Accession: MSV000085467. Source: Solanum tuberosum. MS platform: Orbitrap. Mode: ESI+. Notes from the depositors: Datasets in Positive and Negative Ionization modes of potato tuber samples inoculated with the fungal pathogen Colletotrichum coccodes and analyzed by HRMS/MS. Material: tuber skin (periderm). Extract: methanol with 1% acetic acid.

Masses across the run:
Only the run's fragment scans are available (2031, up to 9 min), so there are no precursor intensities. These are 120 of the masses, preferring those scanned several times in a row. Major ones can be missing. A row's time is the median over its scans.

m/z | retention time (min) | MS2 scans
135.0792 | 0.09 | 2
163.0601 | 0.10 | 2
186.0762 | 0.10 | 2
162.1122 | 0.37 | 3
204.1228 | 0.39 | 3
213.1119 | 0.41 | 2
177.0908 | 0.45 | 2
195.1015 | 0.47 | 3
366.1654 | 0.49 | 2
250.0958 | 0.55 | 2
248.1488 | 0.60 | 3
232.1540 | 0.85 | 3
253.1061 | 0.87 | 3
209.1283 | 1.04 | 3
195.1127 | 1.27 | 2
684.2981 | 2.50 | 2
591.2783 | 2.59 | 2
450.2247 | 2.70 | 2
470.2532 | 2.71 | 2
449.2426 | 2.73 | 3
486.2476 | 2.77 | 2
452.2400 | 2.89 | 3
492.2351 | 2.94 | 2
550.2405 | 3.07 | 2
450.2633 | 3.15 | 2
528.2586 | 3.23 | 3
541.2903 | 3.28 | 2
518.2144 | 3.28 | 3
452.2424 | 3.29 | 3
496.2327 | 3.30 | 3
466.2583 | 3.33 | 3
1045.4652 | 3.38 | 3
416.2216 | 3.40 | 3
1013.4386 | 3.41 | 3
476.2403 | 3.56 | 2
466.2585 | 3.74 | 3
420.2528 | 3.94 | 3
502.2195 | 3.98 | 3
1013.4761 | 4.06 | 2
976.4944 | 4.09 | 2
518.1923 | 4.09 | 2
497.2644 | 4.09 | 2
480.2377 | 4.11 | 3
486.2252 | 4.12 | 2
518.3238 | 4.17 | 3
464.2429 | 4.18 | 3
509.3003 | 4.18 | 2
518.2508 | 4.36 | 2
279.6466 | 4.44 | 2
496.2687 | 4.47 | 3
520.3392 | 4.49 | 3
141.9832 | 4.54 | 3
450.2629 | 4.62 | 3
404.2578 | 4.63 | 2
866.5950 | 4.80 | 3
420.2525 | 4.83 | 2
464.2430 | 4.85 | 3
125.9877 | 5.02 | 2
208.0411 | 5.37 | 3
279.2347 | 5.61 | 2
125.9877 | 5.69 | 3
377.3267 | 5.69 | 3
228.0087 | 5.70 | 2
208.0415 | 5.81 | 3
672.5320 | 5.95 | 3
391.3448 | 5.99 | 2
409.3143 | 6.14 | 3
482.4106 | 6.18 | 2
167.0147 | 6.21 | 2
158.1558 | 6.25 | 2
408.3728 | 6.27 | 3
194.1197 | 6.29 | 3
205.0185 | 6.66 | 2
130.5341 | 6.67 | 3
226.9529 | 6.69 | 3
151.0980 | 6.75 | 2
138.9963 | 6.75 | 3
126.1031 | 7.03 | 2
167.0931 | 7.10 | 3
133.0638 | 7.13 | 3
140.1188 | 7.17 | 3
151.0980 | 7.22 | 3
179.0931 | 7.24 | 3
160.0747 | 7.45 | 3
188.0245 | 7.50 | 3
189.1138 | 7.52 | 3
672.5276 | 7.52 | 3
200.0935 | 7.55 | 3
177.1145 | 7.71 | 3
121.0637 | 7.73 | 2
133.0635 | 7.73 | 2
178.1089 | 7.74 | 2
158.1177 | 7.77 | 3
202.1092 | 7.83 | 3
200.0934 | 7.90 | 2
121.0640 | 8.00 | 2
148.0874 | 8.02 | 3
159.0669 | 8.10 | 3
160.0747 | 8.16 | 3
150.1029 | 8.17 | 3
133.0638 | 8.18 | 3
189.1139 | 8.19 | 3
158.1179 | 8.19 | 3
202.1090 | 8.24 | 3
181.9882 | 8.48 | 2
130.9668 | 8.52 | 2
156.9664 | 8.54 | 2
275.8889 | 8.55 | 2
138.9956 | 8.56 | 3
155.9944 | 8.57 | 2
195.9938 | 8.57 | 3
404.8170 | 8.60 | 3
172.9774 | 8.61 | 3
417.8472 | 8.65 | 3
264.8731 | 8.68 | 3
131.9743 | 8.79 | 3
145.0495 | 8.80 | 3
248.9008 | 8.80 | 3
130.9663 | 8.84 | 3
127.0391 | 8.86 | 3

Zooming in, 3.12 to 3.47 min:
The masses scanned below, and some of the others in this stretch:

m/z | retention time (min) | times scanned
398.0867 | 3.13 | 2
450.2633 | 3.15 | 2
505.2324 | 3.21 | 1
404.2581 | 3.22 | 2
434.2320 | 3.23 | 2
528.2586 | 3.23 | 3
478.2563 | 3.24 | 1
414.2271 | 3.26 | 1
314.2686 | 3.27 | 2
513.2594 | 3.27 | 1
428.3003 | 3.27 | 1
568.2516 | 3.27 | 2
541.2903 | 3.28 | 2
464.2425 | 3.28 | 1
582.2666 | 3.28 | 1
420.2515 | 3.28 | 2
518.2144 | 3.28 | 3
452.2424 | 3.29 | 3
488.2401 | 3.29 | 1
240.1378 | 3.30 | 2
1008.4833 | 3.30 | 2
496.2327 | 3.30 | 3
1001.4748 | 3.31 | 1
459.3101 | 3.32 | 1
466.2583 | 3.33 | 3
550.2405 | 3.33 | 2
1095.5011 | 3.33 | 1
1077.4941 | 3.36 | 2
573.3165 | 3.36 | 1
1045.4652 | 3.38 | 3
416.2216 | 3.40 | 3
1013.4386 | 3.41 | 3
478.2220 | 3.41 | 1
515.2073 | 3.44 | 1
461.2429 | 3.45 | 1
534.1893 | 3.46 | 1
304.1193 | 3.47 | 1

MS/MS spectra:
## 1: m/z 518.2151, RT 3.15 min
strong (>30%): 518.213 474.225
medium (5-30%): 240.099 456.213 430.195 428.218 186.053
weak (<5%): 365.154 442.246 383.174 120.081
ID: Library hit: Cytochalasine; C28H33NO7; [M+Na]+; CC1CC=CC2C3OC3(C)C(C)C3C(Cc4ccccc4)N=C(O)C23OC(=O)OC=CC(C)(O)C1=O.
Fragment ions:
- 518.213 = C28H33NNaO7+ (precursor)
- 474.225 = C27H33NNaO5+ loss of CO2
- 365.154 = C26H21O2+

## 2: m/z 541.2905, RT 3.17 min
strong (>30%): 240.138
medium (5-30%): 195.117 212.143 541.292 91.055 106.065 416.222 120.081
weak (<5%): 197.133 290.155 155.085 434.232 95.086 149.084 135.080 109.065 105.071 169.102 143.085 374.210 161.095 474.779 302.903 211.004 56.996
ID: Tentative composition C30H41N2O7+. (p = 0.54).
Fragment ions:
- 541.292 = C30H41N2O7+ (precursor)
- 416.222 = C27H30NO3+
- 240.138 = C16H18NO+
- 197.133 = C15H17+
- 195.117 = C15H15+
- 120.081 = C8H10N+
- 106.065 = C7H8N+
- 91.055 = C7H7+
Chance of each structure for C30H37NO7 [M+NH4]+:
- 19,20-Epoxycytochalasin Q, CC(=O)OC1C2OC2C(C)(O)C(=O)C(C)CC=CC2C3OC3(C)C(C)C3C(Cc4ccccc4)NC(=O)C213 0.07
- 19,20-Epoxycytochalasin D, C=C1C(C)C2C(Cc3ccccc3)NC(=O)C23C(C=CCC(C)C(=O)C(C)(O)C2OC2C3OC(C)=O)C1O 0.04
- something else 0.89

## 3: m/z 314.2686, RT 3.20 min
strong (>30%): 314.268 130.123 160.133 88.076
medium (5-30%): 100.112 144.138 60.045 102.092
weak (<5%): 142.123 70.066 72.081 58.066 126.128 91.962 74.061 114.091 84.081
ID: [M+H]+ of C18H35NO3; a weak lead is CCCN(CC)CC1COC2(CCC(C(C)(C)CO)CC2)O1 or something close to it. (p = 0.51).
Fragment ions:
- 314.268 = C18H36NO3+ (precursor)
- 160.133 = C8H18NO2+ loss of C10H18O
- 144.138 = C8H18NO+ loss of C10H18O2
- 130.123 = C7H16NO+ loss of C11H20O2
- 102.092 = C5H12NO+
- 100.112 = C6H14N+
- 88.076 = C4H10NO+
- 60.045 = C2H6NO+

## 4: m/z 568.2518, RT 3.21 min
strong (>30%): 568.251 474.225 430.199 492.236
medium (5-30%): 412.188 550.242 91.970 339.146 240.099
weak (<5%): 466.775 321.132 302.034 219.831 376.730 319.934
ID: Tentative composition C29H39NNaO9+. (p = 0.51).
Fragment ions:
- 568.251 = C29H39NNaO9+ (precursor)
- 550.242 = C29H37NNaO8+ loss of H2O
- 492.236 = C27H35NNaO6+ loss of C2H4O3
- 474.225 = C27H33NNaO5+ loss of C2H6O4
- 430.199 = C25H29NNaO4+ loss of C4H10O5
- 321.132 = C15H22NaO6+
- 240.099 = C13H15NNaO2+

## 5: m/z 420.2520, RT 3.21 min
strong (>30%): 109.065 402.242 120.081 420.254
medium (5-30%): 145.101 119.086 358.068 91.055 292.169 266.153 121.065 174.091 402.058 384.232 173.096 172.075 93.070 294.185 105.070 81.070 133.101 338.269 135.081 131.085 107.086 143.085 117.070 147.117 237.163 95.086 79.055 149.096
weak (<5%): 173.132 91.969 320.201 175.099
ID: Composition C27H34NO3+; not identified further. (p = 0.98).
Fragment ions:
- 420.254 = C27H34NO3+ (precursor)
- 402.242 = C27H32NO2+ loss of H2O
- 384.232 = C27H30NO+ loss of 2 H2O
- 320.201 = C22H26NO+ loss of C5H8O2
- 294.185 = C20H24NO+ loss of C7H10O2
- 237.163 = C18H21+ loss of C9H13NO3
- 174.091 = C11H12NO+
- 173.132 = C13H17+
- 173.096 = C12H13O+
- 172.075 = C11H10NO+
- 149.096 = C10H13O+
- 147.117 = C11H15+
- 145.101 = C11H13+
- 143.085 = C11H11+
- 135.081 = C9H11O+
- 133.101 = C10H13+
- 131.085 = C10H11+
- 121.065 = C8H9O+
- 120.081 = C8H10N+
- 119.086 = C9H11+
- 117.070 = C9H9+
- 109.065 = C7H9O+
- 107.086 = C8H11+
- 105.070 = C8H9+
- 95.086 = C7H11+
- 93.070 = C7H9+
- 91.055 = C7H7+
- 81.070 = C6H9+
- 79.055 = C6H7+

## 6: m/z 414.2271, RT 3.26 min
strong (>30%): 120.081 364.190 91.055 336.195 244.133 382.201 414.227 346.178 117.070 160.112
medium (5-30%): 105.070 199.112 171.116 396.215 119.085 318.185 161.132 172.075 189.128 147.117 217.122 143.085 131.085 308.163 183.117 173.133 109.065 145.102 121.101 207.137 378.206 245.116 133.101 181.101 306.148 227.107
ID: Ion C24H32NO5+, likely [M+H]+ of C24H31NO5; structure open. (p = 0.76).
Fragment ions:
- 414.227 = C24H32NO5+ (precursor)
- 382.201 = C23H28NO4+ loss of CH4O
- 378.206 = C24H28NO3+ loss of 2 H2O
- 346.178 = C20H26O5+•
- 336.195 = C19H28O5+•
- 318.185 = C22H24NO+
- 308.163 = C17H24O5+•
- 244.133 = C15H18NO2+ loss of C9H14O3
- 227.107 = C15H15O2+ loss of C9H17NO3
- 217.122 = C14H17O2+ loss of C10H15NO3
- 199.112 = C14H15O+
- 189.128 = C13H17O+
- 183.117 = C14H15+
- 181.101 = C14H13+
- 173.133 = C13H17+
- 172.075 = C11H10NO+
- 171.116 = C13H15+
- 161.132 = C12H17+
- 160.112 = C11H14N+
- 147.117 = C11H15+
- 145.102 = C11H13+
- 143.085 = C11H11+
- 133.101 = C10H13+
- 131.085 = C10H11+
- 121.101 = C9H13+
- 120.081 = C8H10N+
- 119.085 = C9H11+
- 117.070 = C9H9+
- 109.065 = C7H9O+
- 105.070 = C8H9+
- 91.055 = C7H7+

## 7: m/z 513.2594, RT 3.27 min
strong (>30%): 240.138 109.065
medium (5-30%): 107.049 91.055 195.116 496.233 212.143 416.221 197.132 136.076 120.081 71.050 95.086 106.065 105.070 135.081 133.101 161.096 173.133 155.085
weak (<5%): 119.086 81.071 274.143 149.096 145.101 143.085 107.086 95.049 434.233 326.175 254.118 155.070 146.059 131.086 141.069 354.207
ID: Elutes with scan 1, and together they fit one molecule, C28H33NO7, as [M+Na]+ there and [M+NH4]+ here. That would make the ion C28H37N2O7+.
Fragment ions:
- 496.233 = C28H34NO7+ loss of NH3
- 240.138 = C16H18NO+
- 197.132 = C15H17+
- 195.116 = C15H15+
- 173.133 = C13H17+
- 161.096 = C11H13O+
- 155.085 = C12H11+
- 149.096 = C10H13O+
- 136.076 = C8H10NO+
- 135.081 = C9H11O+
- 133.101 = C10H13+
- 120.081 = C8H10N+
- 119.086 = C9H11+
- 109.065 = C7H9O+
- 107.049 = C7H7O+
- 106.065 = C7H8N+
- 105.070 = C8H9+
- 95.086 = C7H11+
- 91.055 = C7H7+
- 81.071 = C6H9+
- 71.050 = C4H7O+

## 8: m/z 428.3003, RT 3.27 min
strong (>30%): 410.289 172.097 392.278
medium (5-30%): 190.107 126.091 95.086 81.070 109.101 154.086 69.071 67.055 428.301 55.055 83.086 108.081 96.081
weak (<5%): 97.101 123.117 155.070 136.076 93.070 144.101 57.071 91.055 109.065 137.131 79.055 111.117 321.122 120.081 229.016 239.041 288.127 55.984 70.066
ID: Composition C23H42NO6+; not identified further. (p = 0.99).
Fragment ions:
- 428.301 = C23H42NO6+ (precursor)
- 190.107 = C8H16NO4+
- 172.097 = C8H14NO3+
- 154.086 = C8H12NO2+
- 126.091 = C7H12NO+
- 123.117 = C9H15+
- 109.101 = C8H13+
- 108.081 = C7H10N+
- 97.101 = C7H13+
- 96.081 = C6H10N+
- 95.086 = C7H11+
- 83.086 = C6H11+
- 81.070 = C6H9+
- 69.071 = C5H9+
- 67.055 = C5H7+
- 55.055 = C4H7+

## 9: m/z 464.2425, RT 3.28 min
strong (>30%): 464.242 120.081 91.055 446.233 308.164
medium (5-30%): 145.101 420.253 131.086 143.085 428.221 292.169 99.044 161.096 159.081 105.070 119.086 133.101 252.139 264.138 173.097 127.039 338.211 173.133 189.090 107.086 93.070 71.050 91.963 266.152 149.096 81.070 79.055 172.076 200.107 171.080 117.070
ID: Composition C28H34NO5+; not identified further. (p = 0.98).
Fragment ions:
- 464.242 = C28H34NO5+ (precursor)
- 446.233 = C28H32NO4+ loss of H2O
- 420.253 = C27H34NO3+ loss of CO2
- 338.211 = C22H28NO2+ loss of C6H6O3
- 308.164 = C17H24O5+•
- 292.169 = C17H24O4+•
- 266.152 = C15H22O4+•
- 252.139 = C17H18NO+
- 200.107 = C13H14NO+
- 173.133 = C13H17+
- 173.097 = C12H13O+
- 172.076 = C11H10NO+
- 171.080 = C12H11O+
- 161.096 = C11H13O+
- 159.081 = C11H11O+
- 149.096 = C10H13O+
- 145.101 = C11H13+
- 143.085 = C11H11+
- 133.101 = C10H13+
- 131.086 = C10H11+
- 127.039 = C6H7O3+
- 120.081 = C8H10N+
- 119.086 = C9H11+
- 117.070 = C9H9+
- 107.086 = C8H11+
- 105.070 = C8H9+
- 99.044 = C5H7O2+
- 93.070 = C7H9+
- 91.055 = C7H7+
- 81.070 = C6H9+
- 79.055 = C6H7+
- 71.050 = C4H7O+

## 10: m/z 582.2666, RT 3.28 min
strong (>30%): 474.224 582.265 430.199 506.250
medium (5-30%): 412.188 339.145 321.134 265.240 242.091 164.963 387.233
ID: Ranked ion formulas (unconfirmed): C30H41NNaO9+ 0.36.

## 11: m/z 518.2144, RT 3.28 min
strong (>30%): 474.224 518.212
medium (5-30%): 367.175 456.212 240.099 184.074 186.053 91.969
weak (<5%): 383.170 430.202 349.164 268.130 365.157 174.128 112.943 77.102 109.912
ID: Level 3: C28H33NO7 | [M+Na]+ | Cytochalasine or isomer | CC1CC=CC2C3OC3(C)C(C)C3C(Cc4ccccc4)N=C(O)C23OC(=O)OC=CC(C)(O)C1=O.
Fragment ions:
- 518.212 = C28H33NNaO7+ (precursor)
- 474.224 = C27H33NNaO5+ loss of CO2
- 365.157 = C17H26NaO7+ loss of C11H7N
- 268.130 = C15H19NNaO2+
- 240.099 = C12H16O5+•

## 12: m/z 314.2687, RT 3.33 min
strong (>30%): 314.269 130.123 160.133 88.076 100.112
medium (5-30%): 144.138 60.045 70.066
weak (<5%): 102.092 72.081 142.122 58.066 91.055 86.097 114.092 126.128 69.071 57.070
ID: [M+H]+ of C18H35NO3; a weak lead is CCCN(CC)CC1COC2(CCC(C(C)(C)CO)CC2)O1 or something close to it. (p = 0.51).
Fragment ions:
- 314.269 = C18H36NO3+ (precursor)
- 160.133 = C8H18NO2+ loss of C10H18O
- 144.138 = C8H18NO+ loss of C10H18O2
- 130.123 = C7H16NO+ loss of C11H20O2
- 102.092 = C5H12NO+
- 100.112 = C6H14N+
- 88.076 = C4H10NO+
- 72.081 = C4H10N+
- 70.066 = C4H8N+
- 60.045 = C2H6NO+

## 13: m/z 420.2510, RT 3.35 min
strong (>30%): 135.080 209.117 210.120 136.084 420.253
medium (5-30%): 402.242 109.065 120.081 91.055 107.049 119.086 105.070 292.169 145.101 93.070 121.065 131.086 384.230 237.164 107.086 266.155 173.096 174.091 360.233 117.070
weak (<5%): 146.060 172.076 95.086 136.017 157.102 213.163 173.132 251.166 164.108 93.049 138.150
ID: Tentative composition C27H34NO3+. A better scan would help confirm this. (p = 0.75).
Fragment ions:
- 420.253 = C27H34NO3+ (precursor)
- 402.242 = C27H32NO2+ loss of H2O
- 360.233 = C25H30NO+ loss of C2H4O2
- 292.169 = C20H22NO+ loss of C7H12O2
- 266.155 = C18H20NO+ loss of C9H14O2
- 237.164 = C18H21+ loss of C9H13NO3
- 209.117 = C12H17O3+
- 173.096 = C12H13O+
- 172.076 = C11H10NO+
- 157.102 = C12H13+
- 146.060 = C9H8NO+
- 145.101 = C11H13+
- 135.080 = C9H11O+
- 131.086 = C10H11+
- 121.065 = C8H9O+
- 120.081 = C8H10N+
- 119.086 = C9H11+
- 117.070 = C9H9+
- 109.065 = C7H9O+
- 107.086 = C8H11+
- 107.049 = C7H7O+
- 105.070 = C8H9+
- 95.086 = C7H11+
- 93.070 = C7H9+
- 91.055 = C7H7+

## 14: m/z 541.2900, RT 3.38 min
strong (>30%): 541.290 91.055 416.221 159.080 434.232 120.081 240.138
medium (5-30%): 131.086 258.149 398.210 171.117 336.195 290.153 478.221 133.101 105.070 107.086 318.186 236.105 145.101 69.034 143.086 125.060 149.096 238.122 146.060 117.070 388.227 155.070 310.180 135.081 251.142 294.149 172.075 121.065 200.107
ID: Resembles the [M+NH4]+ spectrum of Cytochalasine (CC1CC=CC2C3OC3(C)C(C)C3C(Cc4ccccc4)N=C(O)C23OC(=O)OC=CC(C)(O)C1=O, m/z 513.2595); the precursor differs by +C2H4. Formula C30H37NO7, [M+NH4]+. The formula is firmer than the structure.
Fragment ions:
- 541.290 = C30H41N2O7+ (precursor)
- 434.232 = C27H32NO4+ loss of C3H9NO3
- 416.221 = C24H32O6+•
- 398.210 = C24H30O5+•
- 388.227 = C26H30NO2+ loss of C4H11NO5
- 336.195 = C19H28O5+•
- 318.186 = C22H24NO+
- 310.180 = C20H24NO2+
- 294.149 = C19H20NO2+
- 290.153 = C17H22O4+•
- 258.149 = C16H20NO2+
- 200.107 = C13H14NO+
- 172.075 = C11H10NO+
- 171.117 = C13H15+
- 159.080 = C11H11O+
- 155.070 = C8H11O3+
- 146.060 = C9H8NO+
- 145.101 = C11H13+
- 143.086 = C11H11+
- 133.101 = C10H13+
- 131.086 = C10H11+
- 125.060 = C7H9O2+
- 120.081 = C8H10N+
- 117.070 = C9H9+
- 107.086 = C8H11+
- 105.070 = C8H9+
- 91.055 = C7H7+
- 69.034 = C4H5O+

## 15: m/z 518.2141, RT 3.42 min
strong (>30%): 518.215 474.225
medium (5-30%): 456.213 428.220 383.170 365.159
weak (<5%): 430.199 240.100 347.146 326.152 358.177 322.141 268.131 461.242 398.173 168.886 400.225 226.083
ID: Composition C28H33NNaO7+; not identified further. (p = 1.00).
Fragment ions:
- 518.215 = C28H33NNaO7+ (precursor)
- 474.225 = C27H33NNaO5+ loss of CO2
- 430.199 = C25H29NNaO4+ loss of C3H4O3
- 428.220 = C26H31NNaO3+ loss of C2H2O4
- 383.170 = C20H26NNaO5+•
- 347.146 = C17H24NaO6+ loss of C11H9NO
- 326.152 = C21H21NNaO+ loss of C7H12O6
- 240.100 = C13H15NNaO2+

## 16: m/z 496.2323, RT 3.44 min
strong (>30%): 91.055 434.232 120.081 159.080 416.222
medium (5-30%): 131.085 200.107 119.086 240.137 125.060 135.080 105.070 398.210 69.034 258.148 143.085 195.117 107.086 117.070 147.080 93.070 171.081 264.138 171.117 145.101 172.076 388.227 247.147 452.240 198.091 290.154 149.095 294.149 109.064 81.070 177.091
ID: This mass peaks at the same time as that of scan 1, and together they fit one molecule, C28H33NO7, as [M+Na]+ there and [M+H]+ here. C28H33NO7, [M+H]+: Cytochalasine or an isomer (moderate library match). CC1CC=CC2C3OC3(C)C(C)C3C(Cc4ccccc4)N=C(O)C23OC(=O)OC=CC(C)(O)C1=O.
Fragment ions:
- 434.232 = C27H32NO4+ loss of CH2O3
- 416.222 = C27H30NO3+ loss of CH4O4
- 398.210 = C24H30O5+•
- 290.154 = C20H20NO+
- 264.138 = C18H18NO+
- 200.107 = C13H14NO+
- 198.091 = C13H12NO+
- 195.117 = C15H15+
- 172.076 = C11H10NO+
- 171.117 = C13H15+
- 159.080 = C11H11O+
- 147.080 = C10H11O+
- 145.101 = C11H13+
- 143.085 = C11H11+
- 135.080 = C9H11O+
- 131.085 = C10H11+
- 125.060 = C7H9O2+
- 120.081 = C8H10N+
- 119.086 = C9H11+
- 117.070 = C9H9+
- 105.070 = C8H9+
- 93.070 = C7H9+
- 91.055 = C7H7+

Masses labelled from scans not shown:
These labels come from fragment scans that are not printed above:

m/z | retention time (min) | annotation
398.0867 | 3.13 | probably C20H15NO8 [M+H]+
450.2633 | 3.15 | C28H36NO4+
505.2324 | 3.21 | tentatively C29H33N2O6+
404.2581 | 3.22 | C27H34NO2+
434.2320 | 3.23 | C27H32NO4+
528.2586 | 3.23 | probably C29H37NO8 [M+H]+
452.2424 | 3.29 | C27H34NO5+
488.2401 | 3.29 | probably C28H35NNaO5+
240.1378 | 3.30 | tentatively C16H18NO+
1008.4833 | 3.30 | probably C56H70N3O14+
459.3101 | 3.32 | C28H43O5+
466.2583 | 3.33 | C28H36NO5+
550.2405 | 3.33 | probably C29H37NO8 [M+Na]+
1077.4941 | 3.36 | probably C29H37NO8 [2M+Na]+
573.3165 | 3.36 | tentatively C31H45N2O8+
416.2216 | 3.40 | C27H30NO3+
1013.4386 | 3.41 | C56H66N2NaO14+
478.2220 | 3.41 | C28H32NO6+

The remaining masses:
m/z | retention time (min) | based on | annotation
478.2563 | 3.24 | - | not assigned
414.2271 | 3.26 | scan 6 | probably C24H31NO5 [M+H]+
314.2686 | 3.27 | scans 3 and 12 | tentatively CCCN(CC)CC1COC2(CCC(C(C)(C)CO)CC2)O1 or an isomer, C18H35NO3 [M+H]+
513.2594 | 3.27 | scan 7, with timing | probably [M+NH4]+ of the molecule that gives 518.2144 (putatively Cytochalasine)
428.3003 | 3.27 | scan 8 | C23H42NO6+
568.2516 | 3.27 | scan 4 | tentatively C29H39NNaO9+
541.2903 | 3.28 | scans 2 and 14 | probably C30H37NO7 [M+NH4]+
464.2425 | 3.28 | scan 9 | C28H34NO5+
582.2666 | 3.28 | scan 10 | not assigned
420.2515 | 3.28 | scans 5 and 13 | C27H34NO3+
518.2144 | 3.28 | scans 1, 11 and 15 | putatively Cytochalasine, C28H33NO7 [M+Na]+
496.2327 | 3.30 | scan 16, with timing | probably [M+H]+ of the molecule that gives 518.2144 (putatively Cytochalasine)
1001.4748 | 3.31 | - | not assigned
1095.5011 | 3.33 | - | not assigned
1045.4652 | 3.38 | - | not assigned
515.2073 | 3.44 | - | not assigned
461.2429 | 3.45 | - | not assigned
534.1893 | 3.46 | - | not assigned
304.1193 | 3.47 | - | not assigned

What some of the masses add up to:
- At 3.28 min, 3 masses probably come from one molecule, putatively Cytochalasine (C28H33NO7): 518.2144 [M+Na]+, 496.2327 [M+H]+ and 513.2594 [M+NH4]+.